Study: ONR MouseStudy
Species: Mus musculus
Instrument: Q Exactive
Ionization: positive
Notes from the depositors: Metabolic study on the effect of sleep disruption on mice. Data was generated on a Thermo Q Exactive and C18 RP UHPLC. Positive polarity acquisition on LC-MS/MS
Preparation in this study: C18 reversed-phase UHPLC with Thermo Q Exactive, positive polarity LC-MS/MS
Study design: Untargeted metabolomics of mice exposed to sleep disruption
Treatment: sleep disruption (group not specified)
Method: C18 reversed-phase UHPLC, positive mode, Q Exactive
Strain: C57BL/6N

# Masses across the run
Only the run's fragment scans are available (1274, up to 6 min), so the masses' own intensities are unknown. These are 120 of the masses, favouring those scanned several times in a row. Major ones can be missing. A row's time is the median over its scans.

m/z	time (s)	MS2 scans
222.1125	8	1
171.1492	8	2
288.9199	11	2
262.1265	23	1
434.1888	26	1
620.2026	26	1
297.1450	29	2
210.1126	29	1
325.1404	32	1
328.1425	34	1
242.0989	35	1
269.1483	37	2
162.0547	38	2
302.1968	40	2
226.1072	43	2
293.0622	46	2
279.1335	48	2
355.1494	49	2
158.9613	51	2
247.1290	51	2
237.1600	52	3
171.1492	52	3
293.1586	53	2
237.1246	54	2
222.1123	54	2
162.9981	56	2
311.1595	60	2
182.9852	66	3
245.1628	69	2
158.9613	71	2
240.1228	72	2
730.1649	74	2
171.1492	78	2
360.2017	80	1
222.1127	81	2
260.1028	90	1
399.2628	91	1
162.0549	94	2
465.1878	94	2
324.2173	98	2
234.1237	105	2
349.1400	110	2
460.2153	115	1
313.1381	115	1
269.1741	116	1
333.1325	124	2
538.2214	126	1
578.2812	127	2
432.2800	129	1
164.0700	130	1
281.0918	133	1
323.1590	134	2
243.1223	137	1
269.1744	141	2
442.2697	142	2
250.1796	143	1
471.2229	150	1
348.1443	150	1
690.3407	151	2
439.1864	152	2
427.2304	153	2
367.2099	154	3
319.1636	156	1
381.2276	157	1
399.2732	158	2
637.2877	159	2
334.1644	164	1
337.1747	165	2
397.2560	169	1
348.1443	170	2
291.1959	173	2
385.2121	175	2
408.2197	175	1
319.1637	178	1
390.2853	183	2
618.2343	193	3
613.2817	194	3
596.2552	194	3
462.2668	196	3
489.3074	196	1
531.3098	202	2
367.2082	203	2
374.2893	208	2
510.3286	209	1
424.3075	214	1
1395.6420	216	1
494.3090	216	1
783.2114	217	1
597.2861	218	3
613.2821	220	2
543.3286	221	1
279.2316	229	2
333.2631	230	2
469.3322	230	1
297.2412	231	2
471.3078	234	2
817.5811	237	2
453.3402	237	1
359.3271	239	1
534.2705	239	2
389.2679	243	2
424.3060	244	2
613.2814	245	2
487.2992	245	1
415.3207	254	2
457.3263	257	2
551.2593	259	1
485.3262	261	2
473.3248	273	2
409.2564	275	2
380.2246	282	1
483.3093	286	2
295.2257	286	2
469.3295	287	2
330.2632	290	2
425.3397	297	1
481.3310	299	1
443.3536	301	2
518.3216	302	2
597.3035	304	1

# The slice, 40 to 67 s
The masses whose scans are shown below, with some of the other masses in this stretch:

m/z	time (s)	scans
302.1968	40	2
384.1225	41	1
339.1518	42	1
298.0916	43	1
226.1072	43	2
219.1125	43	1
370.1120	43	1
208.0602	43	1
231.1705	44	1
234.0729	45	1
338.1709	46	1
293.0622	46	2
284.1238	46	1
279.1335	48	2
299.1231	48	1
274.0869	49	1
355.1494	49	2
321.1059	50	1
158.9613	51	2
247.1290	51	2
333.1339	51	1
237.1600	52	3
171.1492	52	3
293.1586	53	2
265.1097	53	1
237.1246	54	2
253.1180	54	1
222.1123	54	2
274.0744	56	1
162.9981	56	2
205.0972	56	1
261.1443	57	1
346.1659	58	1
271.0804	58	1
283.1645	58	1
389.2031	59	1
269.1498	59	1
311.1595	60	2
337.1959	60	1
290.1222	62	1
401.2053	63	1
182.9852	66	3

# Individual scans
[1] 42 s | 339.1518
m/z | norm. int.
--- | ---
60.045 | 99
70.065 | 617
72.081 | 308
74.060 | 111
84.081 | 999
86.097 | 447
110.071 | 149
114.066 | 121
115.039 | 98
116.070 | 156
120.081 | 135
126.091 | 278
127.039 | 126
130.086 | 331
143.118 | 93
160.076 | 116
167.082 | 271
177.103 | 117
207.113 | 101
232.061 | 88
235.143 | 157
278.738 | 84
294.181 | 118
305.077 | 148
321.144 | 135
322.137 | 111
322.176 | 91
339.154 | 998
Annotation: C20H23N2OS+; most likely C20H23N2OS as [M]+. No structure assigned. Estimated probability 0.88.
Candidates for C20H23N2OS [M]+, with the chance of each:
- propyromazine, CC(C(=O)N1c2ccccc2Sc2ccccc21)[N+]1(C)CCCC1 0.46
- something else 0.54
Annotated peaks:
- 60.045 C2H6NO+
- 70.065 C4H8N+
- 72.081 C4H10N+
- 74.060 C3H8NO+
- 84.081 C5H10N+
- 86.097 C5H12N+
- 120.081 C8H10N+
- 126.091 C7H12NO+
- 143.118 C7H15N2O+
- 160.076 C10H10NO+
- 177.103 C10H13N2O+
- 321.144 C20H21N2S+ loss of H2O
- 339.154 C20H23N2OS+ (precursor)

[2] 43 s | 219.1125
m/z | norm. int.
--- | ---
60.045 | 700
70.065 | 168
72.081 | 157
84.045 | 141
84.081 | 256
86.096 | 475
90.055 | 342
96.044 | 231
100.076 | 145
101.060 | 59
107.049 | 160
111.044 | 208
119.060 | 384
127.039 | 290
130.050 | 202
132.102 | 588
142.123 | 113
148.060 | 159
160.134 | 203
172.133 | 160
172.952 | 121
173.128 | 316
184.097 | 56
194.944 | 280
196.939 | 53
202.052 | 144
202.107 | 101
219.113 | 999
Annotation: C12H15N2O2+; most likely C12H14N2O2 as [M+H]+. No structure assigned.

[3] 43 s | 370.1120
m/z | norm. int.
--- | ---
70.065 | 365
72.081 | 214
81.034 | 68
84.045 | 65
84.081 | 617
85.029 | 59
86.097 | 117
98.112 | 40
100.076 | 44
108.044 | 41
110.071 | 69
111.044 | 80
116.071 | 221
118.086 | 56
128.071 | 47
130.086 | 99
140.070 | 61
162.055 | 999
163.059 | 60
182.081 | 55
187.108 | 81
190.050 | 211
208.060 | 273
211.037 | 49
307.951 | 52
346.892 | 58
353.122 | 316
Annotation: C16H20NO9+; most likely C16H19NO9 as [M+H]+. No structure assigned. This scan alone may not settle the call. Estimated probability 0.89.
Candidates for C16H19NO9 [M+H]+, with the chance of each:
- 7-hydroxy-2-oxindole-3-acetic acid beta-glucoside, O=C(O)CC1C(=O)Nc2c(OC3OC(CO)C(O)C(O)C3O)cccc21 0.17
- something else 0.83
Annotated peaks:
- 70.065 C4H8N+
- 72.081 C4H10N+
- 81.034 C5H5O+
- 84.045 C4H6NO+
- 84.081 C5H10N+
- 85.029 C4H5O2+
- 86.097 C5H12N+
- 100.076 C5H10NO+
- 108.044 C6H6NO+
- 111.044 C6H7O2+
- 116.071 C5H10NO2+
- 118.086 C5H12NO2+
- 128.071 C6H10NO2+
- 130.086 C6H12NO2+
- 140.070 C7H10NO2+
- 162.055 C9H8NO2+
- 182.081 C9H12NO3+
- 190.050 C10H8NO3+
- 208.060 C10H10NO4+

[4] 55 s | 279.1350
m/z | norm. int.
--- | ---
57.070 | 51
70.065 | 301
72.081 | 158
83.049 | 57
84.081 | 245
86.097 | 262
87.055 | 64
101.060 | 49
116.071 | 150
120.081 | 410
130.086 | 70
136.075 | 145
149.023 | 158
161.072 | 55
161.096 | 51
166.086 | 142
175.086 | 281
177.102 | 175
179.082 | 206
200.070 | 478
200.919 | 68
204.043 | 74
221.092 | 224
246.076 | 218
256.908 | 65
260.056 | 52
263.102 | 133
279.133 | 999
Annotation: C14H19N2O4+; most likely C14H18N2O4 as [M+H]+. No structure assigned. Estimated probability 0.80.
Annotated peaks:
- 57.070 C4H9+
- 70.065 C4H8N+
- 72.081 C4H10N+
- 83.049 C5H7O+
- 84.081 C5H10N+
- 86.097 C5H12N+
- 87.055 C3H7N2O+
- 101.060 C5H9O2+
- 116.071 C5H10NO2+
- 120.081 C8H10N+
- 130.086 C6H12NO2+
- 136.075 C8H10NO+
- 149.023 C8H5O3+
- 161.072 C9H9N2O+
- 161.096 C11H13O+
- 166.086 C9H12NO2+
- 175.086 C10H11N2O+
- 177.102 C10H13N2O+
- 179.082 C9H11N2O2+
- 200.070 C12H10NO2+
- 221.092 C11H13N2O3+ loss of C3H6O
- 263.102 C13H15N2O4+ loss of CH4
- 279.133 C14H19N2O4+ (precursor)

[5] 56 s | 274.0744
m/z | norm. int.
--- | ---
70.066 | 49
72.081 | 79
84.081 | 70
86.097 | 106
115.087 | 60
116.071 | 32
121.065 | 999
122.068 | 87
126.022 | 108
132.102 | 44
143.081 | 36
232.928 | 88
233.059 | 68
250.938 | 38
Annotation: C11H16NO5S+; most likely C11H15NO5S as [M+H]+. No structure assigned. This scan alone may not settle the call. Estimated probability 0.92.
Candidates for C11H15NO5S [M+H]+, with the chance of each:
- O=C(CCc1cccc(O)c1)NCCS(=O)(=O)O (in silico) 0.17
- something else 0.83
Annotated peaks:
- 70.066 C4H8N+
- 72.081 C4H10N+
- 84.081 C5H10N+
- 86.097 C5H12N+
- 121.065 C8H9O+
- 126.022 C2H8NO3S+

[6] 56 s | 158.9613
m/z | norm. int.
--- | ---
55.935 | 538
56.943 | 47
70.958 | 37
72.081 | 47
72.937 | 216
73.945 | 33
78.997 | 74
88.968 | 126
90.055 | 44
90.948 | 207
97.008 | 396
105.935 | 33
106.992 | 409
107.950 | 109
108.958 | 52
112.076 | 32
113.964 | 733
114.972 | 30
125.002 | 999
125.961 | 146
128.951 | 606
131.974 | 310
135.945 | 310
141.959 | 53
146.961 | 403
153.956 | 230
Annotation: Reads as salt cluster ion. Estimated probability 0.80.

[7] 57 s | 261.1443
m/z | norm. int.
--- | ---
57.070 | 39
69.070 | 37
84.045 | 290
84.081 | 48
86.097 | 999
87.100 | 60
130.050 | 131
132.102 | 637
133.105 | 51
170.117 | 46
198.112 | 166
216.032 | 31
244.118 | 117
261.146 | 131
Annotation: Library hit: gamma-Glutamylleucine; C11H20N2O5; [M+H]+; CC(C)CC(N=C(O)CCC(N)C(=O)O)C(=O)O. A positional isomer or stereoisomer could give the same spectrum.
Annotated peaks:
- 84.045 C4H6NO+
- 86.097 C5H12N+
- 130.050 C5H8NO3+
- 132.102 C6H14NO2+
- 170.117 C9H16NO2+ loss of C2H5NO3
- 198.112 C10H16NO3+ loss of CH5NO2
- 244.118 C11H18NO5+ loss of NH3
- 261.146 C11H21N2O5+ (precursor)

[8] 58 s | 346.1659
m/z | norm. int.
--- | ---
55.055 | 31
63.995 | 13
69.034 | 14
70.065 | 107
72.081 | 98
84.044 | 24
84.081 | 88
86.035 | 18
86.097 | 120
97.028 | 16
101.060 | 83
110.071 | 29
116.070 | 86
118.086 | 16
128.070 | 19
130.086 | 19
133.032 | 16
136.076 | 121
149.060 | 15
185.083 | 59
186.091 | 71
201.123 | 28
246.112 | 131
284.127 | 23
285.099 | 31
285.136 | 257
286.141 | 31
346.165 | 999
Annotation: Fragments with one fitting formula: 118.086 C5H12NO2+, 116.070 C5H10NO2+, 86.097 C5H12N+, 84.081 C5H10N+, 84.044 C4H6NO+, 72.081 C4H10N+, 70.065 C4H8N+, 55.055 C4H7+. Ranked ion formulas (unconfirmed): C19H24NO5+ 0.49.

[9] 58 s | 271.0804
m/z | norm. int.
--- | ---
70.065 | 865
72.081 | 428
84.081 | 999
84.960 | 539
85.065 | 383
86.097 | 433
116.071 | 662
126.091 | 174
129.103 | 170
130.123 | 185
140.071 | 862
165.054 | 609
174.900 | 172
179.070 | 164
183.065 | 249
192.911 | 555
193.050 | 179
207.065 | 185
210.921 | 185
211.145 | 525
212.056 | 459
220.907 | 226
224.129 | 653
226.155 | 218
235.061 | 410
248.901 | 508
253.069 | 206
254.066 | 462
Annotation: Mass differences fit H2O to 253.069, 2 H2O to 235.061, CH2O2 + H2O to 207.065. Fragments with one fitting formula: 116.071 C5H10NO2+, 84.081 C5H10N+, 70.065 C4H8N+.

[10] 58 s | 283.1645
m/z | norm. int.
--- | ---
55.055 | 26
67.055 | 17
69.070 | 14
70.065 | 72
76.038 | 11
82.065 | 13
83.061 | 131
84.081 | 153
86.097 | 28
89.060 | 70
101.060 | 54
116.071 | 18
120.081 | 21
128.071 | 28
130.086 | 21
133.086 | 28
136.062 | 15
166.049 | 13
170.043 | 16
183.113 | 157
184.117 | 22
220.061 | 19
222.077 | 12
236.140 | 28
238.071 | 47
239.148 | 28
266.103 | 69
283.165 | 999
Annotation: Best ion formula, uncertain: C14H23N2O4+. This scan alone may not settle the call. Estimated probability 0.78.
Annotated peaks:
- 55.055 C4H7+
- 67.055 C5H7+
- 69.070 C5H9+
- 70.065 C4H8N+
- 76.038 C2H6NO2+
- 82.065 C5H8N+
- 83.061 C4H7N2+
- 84.081 C5H10N+
- 86.097 C5H12N+
- 101.060 C5H9O2+
- 116.071 C5H10NO2+
- 120.081 C8H10N+
- 128.071 C6H10NO2+
- 130.086 C6H12NO2+
- 166.049 C8H8NO3+
- 183.113 C9H15N2O2+
- 283.165 C14H23N2O4+ (precursor)

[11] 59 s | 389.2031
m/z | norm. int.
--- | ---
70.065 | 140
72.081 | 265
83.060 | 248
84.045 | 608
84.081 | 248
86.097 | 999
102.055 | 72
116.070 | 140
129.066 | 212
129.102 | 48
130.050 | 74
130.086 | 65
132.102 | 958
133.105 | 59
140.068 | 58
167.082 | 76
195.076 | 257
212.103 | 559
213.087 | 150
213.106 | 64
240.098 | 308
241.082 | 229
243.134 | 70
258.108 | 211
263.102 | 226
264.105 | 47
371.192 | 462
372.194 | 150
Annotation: C16H29N4O7+; most likely C16H28N4O7 as [M+H]+. No structure assigned. This scan alone may not settle the call. Estimated probability 0.88.
Annotated peaks:
- 70.065 C4H8N+
- 72.081 C4H10N+
- 83.060 C4H7N2+
- 84.045 C4H6NO+
- 84.081 C5H10N+
- 86.097 C5H12N+
- 102.055 C4H8NO2+
- 116.070 C5H10NO2+
- 129.066 C5H9N2O2+
- 129.102 C6H13N2O+
- 130.050 C5H8NO3+
- 130.086 C6H12NO2+
- 132.102 C6H14NO2+
- 167.082 C8H11N2O2+
- 195.076 C9H11N2O3+
- 212.103 C9H14N3O3+
- 213.087 C9H13N2O4+
- 240.098 C10H14N3O4+
- 241.082 C10H13N2O5+
- 243.134 C11H19N2O4+
- 258.108 C10H16N3O5+
- 263.102 C13H15N2O4+
- 371.192 C16H27N4O6+ loss of H2O

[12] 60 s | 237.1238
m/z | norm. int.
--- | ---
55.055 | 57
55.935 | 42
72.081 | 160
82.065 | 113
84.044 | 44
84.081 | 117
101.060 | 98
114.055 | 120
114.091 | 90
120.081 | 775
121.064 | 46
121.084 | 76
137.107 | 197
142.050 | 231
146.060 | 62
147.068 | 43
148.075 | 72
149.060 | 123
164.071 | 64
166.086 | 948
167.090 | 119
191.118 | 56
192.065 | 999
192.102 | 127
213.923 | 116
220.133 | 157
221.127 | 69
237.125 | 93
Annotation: Tentatively Ala-phe, CC(N)C(=O)NC(Cc1ccccc1)C(=O)O or a related isomer (C12H16N2O3, [M+H]+). Estimated probability 0.51. Likely class: Carboxylic acids and derivatives.
Candidates for C12H16N2O3 [M+H]+, with the chance of each:
- Ala-phe, CC(N)C(=O)NC(Cc1ccccc1)C(=O)O 0.10
- something else 0.90
Annotated peaks:
- 55.055 C4H7+
- 72.081 C4H10N+
- 82.065 C5H8N+
- 84.044 C4H6NO+
- 84.081 C5H10N+
- 101.060 C5H9O2+
- 114.055 C5H8NO2+
- 114.091 C6H12NO+
- 120.081 C8H10N+
- 121.064 C8H9O+
- 137.107 C8H13N2+
- 142.050 C6H8NO3+ loss of C6H9N
- 146.060 C9H8NO+ loss of C3H9NO2
- 148.075 C9H10NO+ loss of C3H7NO2
- 149.060 C9H9O2+ loss of C3H8N2O
- 164.071 C9H10NO2+ loss of C3H7NO
- 166.086 C9H12NO2+ loss of C3H5NO
- 191.118 C11H15N2O+ loss of CH2O2
- 192.065 C10H10NO3+ loss of C2H7N
- 192.102 C11H14NO2+ loss of CH3NO
- 237.125 C12H17N2O3+ (precursor)

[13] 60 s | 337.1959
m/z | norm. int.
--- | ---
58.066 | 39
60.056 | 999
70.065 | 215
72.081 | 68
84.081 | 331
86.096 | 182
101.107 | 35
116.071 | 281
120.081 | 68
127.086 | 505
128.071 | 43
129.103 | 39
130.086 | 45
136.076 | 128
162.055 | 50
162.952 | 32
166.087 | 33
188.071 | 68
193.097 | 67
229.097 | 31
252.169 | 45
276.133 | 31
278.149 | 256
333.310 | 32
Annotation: Fragments with one fitting formula: 120.081 C8H10N+, 116.071 C5H10NO2+, 86.096 C5H12N+, 84.081 C5H10N+, 72.081 C4H10N+, 70.065 C4H8N+. Ranked ion formulas (unconfirmed): C14H29N2O7+ 0.15.

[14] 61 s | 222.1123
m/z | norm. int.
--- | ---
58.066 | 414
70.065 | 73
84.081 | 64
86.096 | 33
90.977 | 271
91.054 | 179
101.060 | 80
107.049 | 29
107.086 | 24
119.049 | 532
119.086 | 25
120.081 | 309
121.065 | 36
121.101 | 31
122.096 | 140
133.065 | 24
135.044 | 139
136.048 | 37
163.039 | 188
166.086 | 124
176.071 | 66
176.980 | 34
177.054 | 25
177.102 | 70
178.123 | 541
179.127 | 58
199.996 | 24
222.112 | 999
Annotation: The ion is C12H16NO3+. Estimated probability 1.00.
Annotated peaks:
- 58.066 C3H8N+
- 70.065 C4H8N+
- 84.081 C5H10N+
- 86.096 C5H12N+
- 91.054 C7H7+
- 101.060 C5H9O2+
- 107.049 C7H7O+
- 107.086 C8H11+
- 119.049 C8H7O+
- 119.086 C9H11+
- 120.081 C8H10N+
- 121.065 C8H9O+
- 122.096 C8H12N+
- 133.065 C9H9O+ loss of C3H7NO2
- 135.044 C8H7O2+ loss of C4H9NO
- 163.039 C9H7O3+ loss of C3H9N
- 166.086 C9H12NO2+ loss of C3H4O
- 176.071 C10H10NO2+ loss of C2H6O
- 177.054 C10H9O3+ loss of C2H7N
- 178.123 C11H16NO+ loss of CO2
- 222.112 C12H16NO3+ (precursor)

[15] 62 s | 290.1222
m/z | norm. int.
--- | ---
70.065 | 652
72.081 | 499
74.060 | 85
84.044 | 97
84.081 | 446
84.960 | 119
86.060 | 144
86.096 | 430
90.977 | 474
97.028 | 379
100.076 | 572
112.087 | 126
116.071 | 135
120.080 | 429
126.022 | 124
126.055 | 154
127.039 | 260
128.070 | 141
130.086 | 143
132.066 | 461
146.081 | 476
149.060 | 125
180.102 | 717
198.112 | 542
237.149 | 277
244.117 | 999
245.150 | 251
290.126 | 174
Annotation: Best ion formula, uncertain: C12H20NO7+. Estimated probability 0.81.
Annotated peaks:
- 70.065 C4H8N+
- 72.081 C4H10N+
- 74.060 C3H8NO+
- 84.044 C4H6NO+
- 84.081 C5H10N+
- 86.060 C4H8NO+
- 86.096 C5H12N+
- 97.028 C5H5O2+
- 100.076 C5H10NO+
- 116.071 C5H10NO2+
- 120.080 C8H10N+
- 126.055 C6H8NO2+
- 127.039 C6H7O3+
- 128.070 C6H10NO2+
- 130.086 C6H12NO2+
- 132.066 C5H10NO3+
- 146.081 C6H12NO3+
- 149.060 C9H9O2+
- 180.102 C10H14NO2+
- 198.112 C10H16NO3+ loss of C2H4O4
- 244.117 C11H18NO5+ loss of CH2O2
- 290.126 C12H20NO7+ (precursor)

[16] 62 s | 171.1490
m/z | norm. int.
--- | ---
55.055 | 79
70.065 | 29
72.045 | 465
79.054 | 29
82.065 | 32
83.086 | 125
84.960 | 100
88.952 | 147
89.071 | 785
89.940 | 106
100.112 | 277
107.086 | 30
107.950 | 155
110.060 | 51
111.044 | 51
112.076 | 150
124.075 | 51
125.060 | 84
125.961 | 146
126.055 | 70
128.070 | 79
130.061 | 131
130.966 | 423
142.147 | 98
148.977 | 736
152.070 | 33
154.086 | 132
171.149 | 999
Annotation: C9H19N2O+; most likely C9H18N2O as [M+H]+. No structure assigned.

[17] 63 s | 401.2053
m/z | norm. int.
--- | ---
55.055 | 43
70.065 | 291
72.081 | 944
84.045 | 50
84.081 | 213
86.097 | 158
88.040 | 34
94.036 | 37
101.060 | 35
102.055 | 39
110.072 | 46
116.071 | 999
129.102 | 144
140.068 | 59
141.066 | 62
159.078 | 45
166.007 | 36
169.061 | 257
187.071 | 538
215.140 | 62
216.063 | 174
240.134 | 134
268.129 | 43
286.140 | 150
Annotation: C17H29N4O7+; most likely C17H28N4O7 as [M+H]+. No structure assigned. Estimated probability 0.98.
Candidates for C17H28N4O7 [M+H]+, with the chance of each:
- CC(C)C(NC(=O)CNC(=O)C(N)CCC(=O)O)C(=O)N1CCCC1C(=O)O (in silico) 0.19
- something else 0.81
Annotated peaks:
- 55.055 C4H7+
- 70.065 C4H8N+
- 72.081 C4H10N+
- 84.045 C4H6NO+
- 84.081 C5H10N+
- 86.097 C5H12N+
- 110.072 C5H8N3+
- 116.071 C5H10NO2+
- 129.102 C6H13N2O+
- 141.066 C6H9N2O2+
- 169.061 C7H9N2O3+
- 187.071 C7H11N2O4+
- 215.140 C10H19N2O3+
- 240.134 C11H18N3O3+
- 268.129 C12H18N3O4+
- 286.140 C12H20N3O5+

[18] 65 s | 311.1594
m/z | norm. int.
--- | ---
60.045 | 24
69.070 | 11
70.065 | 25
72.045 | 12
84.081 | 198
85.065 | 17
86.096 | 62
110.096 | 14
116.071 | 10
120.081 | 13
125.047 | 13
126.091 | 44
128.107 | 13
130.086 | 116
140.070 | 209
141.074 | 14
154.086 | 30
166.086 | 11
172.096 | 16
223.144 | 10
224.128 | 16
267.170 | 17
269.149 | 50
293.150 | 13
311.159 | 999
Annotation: C15H23N2O5+; most likely C15H22N2O5 as [M+H]+. No structure assigned. Estimated probability 0.98. Likely class: Carboxylic acids and derivatives.
Candidates for C15H22N2O5 [M+H]+, with the chance of each:
- COc1cn(CCCCC(NC(C)=O)C(=O)O)c(C)cc1=O (in silico) 0.07
- CCc1c(O)c(=O)ccn1CCCCC(NC(C)=O)C(=O)O (in silico) 0.03
- something else 0.90
Annotated peaks:
- 60.045 C2H6NO+
- 69.070 C5H9+
- 70.065 C4H8N+
- 72.045 C3H6NO+
- 84.081 C5H10N+
- 85.065 C5H9O+
- 86.096 C5H12N+
- 110.096 C7H12N+
- 116.071 C5H10NO2+
- 120.081 C8H10N+
- 126.091 C7H12NO+
- 128.107 C7H14NO+
- 130.086 C6H12NO2+
- 140.070 C7H10NO2+
- 154.086 C8H12NO2+
- 166.086 C9H12NO2+
- 172.096 C8H14NO3+
- 223.144 C12H19N2O2+ loss of C3H4O3
- 224.128 C12H18NO3+ loss of C3H5NO2
- 267.170 C14H23N2O3+ loss of CO2
- 269.149 C13H21N2O4+ loss of C2H2O
- 293.150 C15H21N2O4+ loss of H2O
- 311.159 C15H23N2O5+ (precursor)

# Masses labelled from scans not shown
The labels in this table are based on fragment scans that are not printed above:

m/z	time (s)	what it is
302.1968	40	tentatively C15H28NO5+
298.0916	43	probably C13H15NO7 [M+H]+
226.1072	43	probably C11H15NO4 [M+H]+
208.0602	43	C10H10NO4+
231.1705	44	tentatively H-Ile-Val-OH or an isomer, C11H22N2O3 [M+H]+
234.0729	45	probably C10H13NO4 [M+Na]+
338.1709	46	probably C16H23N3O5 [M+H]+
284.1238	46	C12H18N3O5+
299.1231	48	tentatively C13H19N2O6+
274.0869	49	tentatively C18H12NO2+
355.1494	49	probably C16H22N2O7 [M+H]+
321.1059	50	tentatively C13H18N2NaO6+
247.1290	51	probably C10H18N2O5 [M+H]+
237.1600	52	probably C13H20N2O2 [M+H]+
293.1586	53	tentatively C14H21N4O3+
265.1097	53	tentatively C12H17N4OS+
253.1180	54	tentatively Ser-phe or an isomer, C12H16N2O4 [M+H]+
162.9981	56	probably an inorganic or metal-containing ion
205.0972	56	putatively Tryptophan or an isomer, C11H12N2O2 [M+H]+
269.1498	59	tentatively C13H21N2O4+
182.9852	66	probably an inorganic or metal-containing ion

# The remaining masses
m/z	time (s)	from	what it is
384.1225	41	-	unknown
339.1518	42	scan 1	probably C20H23N2OS [M]+
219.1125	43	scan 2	probably C12H14N2O2 [M+H]+
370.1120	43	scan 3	probably C16H19NO9 [M+H]+
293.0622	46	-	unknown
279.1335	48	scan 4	probably C14H18N2O4 [M+H]+
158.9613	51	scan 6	probably a salt cluster ion
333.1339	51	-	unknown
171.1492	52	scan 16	probably C9H18N2O [M+H]+
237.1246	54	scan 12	tentatively Ala-phe or an isomer, C12H16N2O3 [M+H]+
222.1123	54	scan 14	C12H16NO3+
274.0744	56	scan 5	probably C11H15NO5S [M+H]+
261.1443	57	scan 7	putatively gamma-Glutamylleucine or an isomer, C11H20N2O5 [M+H]+
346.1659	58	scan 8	unknown
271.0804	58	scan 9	unknown
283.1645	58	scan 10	tentatively C14H23N2O4+
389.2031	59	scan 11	probably C16H28N4O7 [M+H]+
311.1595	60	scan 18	probably C15H22N2O5 [M+H]+
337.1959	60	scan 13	unknown
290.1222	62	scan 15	tentatively C12H20NO7+
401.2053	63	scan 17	probably C17H28N4O7 [M+H]+